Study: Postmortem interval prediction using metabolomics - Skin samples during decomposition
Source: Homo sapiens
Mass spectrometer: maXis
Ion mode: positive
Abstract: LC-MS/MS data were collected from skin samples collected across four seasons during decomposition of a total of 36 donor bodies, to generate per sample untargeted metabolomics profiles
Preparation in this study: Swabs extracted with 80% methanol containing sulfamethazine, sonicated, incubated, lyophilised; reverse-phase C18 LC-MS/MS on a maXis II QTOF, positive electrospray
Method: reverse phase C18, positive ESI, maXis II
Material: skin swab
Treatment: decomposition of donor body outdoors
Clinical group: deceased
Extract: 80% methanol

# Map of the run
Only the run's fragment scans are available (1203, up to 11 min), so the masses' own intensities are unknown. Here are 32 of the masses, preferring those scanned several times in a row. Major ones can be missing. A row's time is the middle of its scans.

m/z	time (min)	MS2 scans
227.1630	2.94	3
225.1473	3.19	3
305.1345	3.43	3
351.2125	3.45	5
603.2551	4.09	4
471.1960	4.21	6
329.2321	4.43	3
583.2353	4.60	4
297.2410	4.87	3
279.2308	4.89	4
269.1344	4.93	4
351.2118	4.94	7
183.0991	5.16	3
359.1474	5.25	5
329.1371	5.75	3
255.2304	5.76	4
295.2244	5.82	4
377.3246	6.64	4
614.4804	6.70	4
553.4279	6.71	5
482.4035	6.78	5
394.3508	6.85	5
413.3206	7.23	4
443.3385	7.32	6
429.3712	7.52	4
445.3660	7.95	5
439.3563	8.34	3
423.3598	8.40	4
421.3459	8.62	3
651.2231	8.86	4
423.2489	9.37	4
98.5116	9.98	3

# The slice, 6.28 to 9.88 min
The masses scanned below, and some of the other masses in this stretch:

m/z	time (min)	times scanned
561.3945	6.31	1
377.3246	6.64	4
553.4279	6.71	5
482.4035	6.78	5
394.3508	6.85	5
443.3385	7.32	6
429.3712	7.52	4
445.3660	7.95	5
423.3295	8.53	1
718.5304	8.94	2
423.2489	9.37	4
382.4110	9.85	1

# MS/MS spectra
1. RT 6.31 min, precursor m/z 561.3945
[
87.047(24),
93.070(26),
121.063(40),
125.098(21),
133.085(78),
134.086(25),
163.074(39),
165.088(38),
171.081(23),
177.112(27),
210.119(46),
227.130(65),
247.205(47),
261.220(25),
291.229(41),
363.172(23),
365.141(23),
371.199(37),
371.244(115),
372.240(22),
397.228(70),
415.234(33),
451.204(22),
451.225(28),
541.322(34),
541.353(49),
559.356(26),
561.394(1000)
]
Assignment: Ion formula probably C28H58NaO9+.
Ranked candidates for C28H58O9 [M+Na]+:
Octaethylene glycol monododecyl ether, CCCCCCCCCCCCOCCOCCOCCOCCOCCOCCOCCOCCO (0.50)
none of these (0.50)
Peak formulas, by exact mass:
93.070 C7H9+
125.098 C8H13O+
133.085 C6H13O3+
171.081 C12H11O+
177.112 C8H17O4+
227.130 C12H19O4+
371.244 C18H36NaO6+
561.394 precursor

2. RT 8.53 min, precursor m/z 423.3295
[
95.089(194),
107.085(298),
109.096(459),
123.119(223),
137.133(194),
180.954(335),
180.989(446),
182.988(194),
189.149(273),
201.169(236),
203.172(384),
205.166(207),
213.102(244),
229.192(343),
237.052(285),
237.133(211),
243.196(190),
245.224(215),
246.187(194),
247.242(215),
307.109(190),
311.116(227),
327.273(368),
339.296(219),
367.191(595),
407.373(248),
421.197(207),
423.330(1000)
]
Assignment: Ion formula probably C22H47O7+. The call may need more than this one scan. Much of the strong signal is not assigned to this ion.

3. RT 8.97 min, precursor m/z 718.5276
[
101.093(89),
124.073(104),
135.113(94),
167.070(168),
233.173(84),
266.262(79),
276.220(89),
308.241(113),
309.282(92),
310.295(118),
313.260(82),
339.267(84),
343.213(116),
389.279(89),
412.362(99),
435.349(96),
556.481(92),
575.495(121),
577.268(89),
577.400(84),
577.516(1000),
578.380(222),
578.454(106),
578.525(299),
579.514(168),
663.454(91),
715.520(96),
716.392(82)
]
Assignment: A weak lead: PE 34:1, C39H76NO8P, [M+H]+. This scan alone may not settle the call.
Peak formulas, by exact mass:
167.070 C9H11O3+
233.173 C12H25O4+
276.220 C14H30NO4+
309.282 C20H37O2+
389.279 C21H42O4P+
435.349 C27H47O4+
556.481 C33H67NO3P+
577.516 C37H69O4+
578.380 C29H57NO8P+
578.454 C31H65NO6P+
578.525 C33H73NO4P+
579.514 C33H72O5P+

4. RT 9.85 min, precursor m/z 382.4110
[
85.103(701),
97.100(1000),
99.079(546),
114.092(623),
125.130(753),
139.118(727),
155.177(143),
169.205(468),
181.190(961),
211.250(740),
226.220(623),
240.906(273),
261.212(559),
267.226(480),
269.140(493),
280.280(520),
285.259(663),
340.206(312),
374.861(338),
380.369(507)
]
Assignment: Small ions: 97.100 C7H13+, 85.103 C6H13+.

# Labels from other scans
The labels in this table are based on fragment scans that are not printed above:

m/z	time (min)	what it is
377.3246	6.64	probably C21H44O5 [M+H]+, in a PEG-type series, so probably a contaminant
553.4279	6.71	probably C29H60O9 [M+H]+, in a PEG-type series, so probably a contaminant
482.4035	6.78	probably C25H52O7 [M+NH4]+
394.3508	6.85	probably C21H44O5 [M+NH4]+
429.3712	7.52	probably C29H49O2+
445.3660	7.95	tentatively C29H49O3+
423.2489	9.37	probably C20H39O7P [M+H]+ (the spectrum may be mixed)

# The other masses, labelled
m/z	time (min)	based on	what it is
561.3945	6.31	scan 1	tentatively C28H58NaO9+
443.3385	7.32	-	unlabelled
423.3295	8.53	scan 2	tentatively C22H47O7+ (the spectrum may be mixed)
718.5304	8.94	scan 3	tentatively PE 34:1, C39H76NO8P [M+H]+
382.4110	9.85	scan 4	unlabelled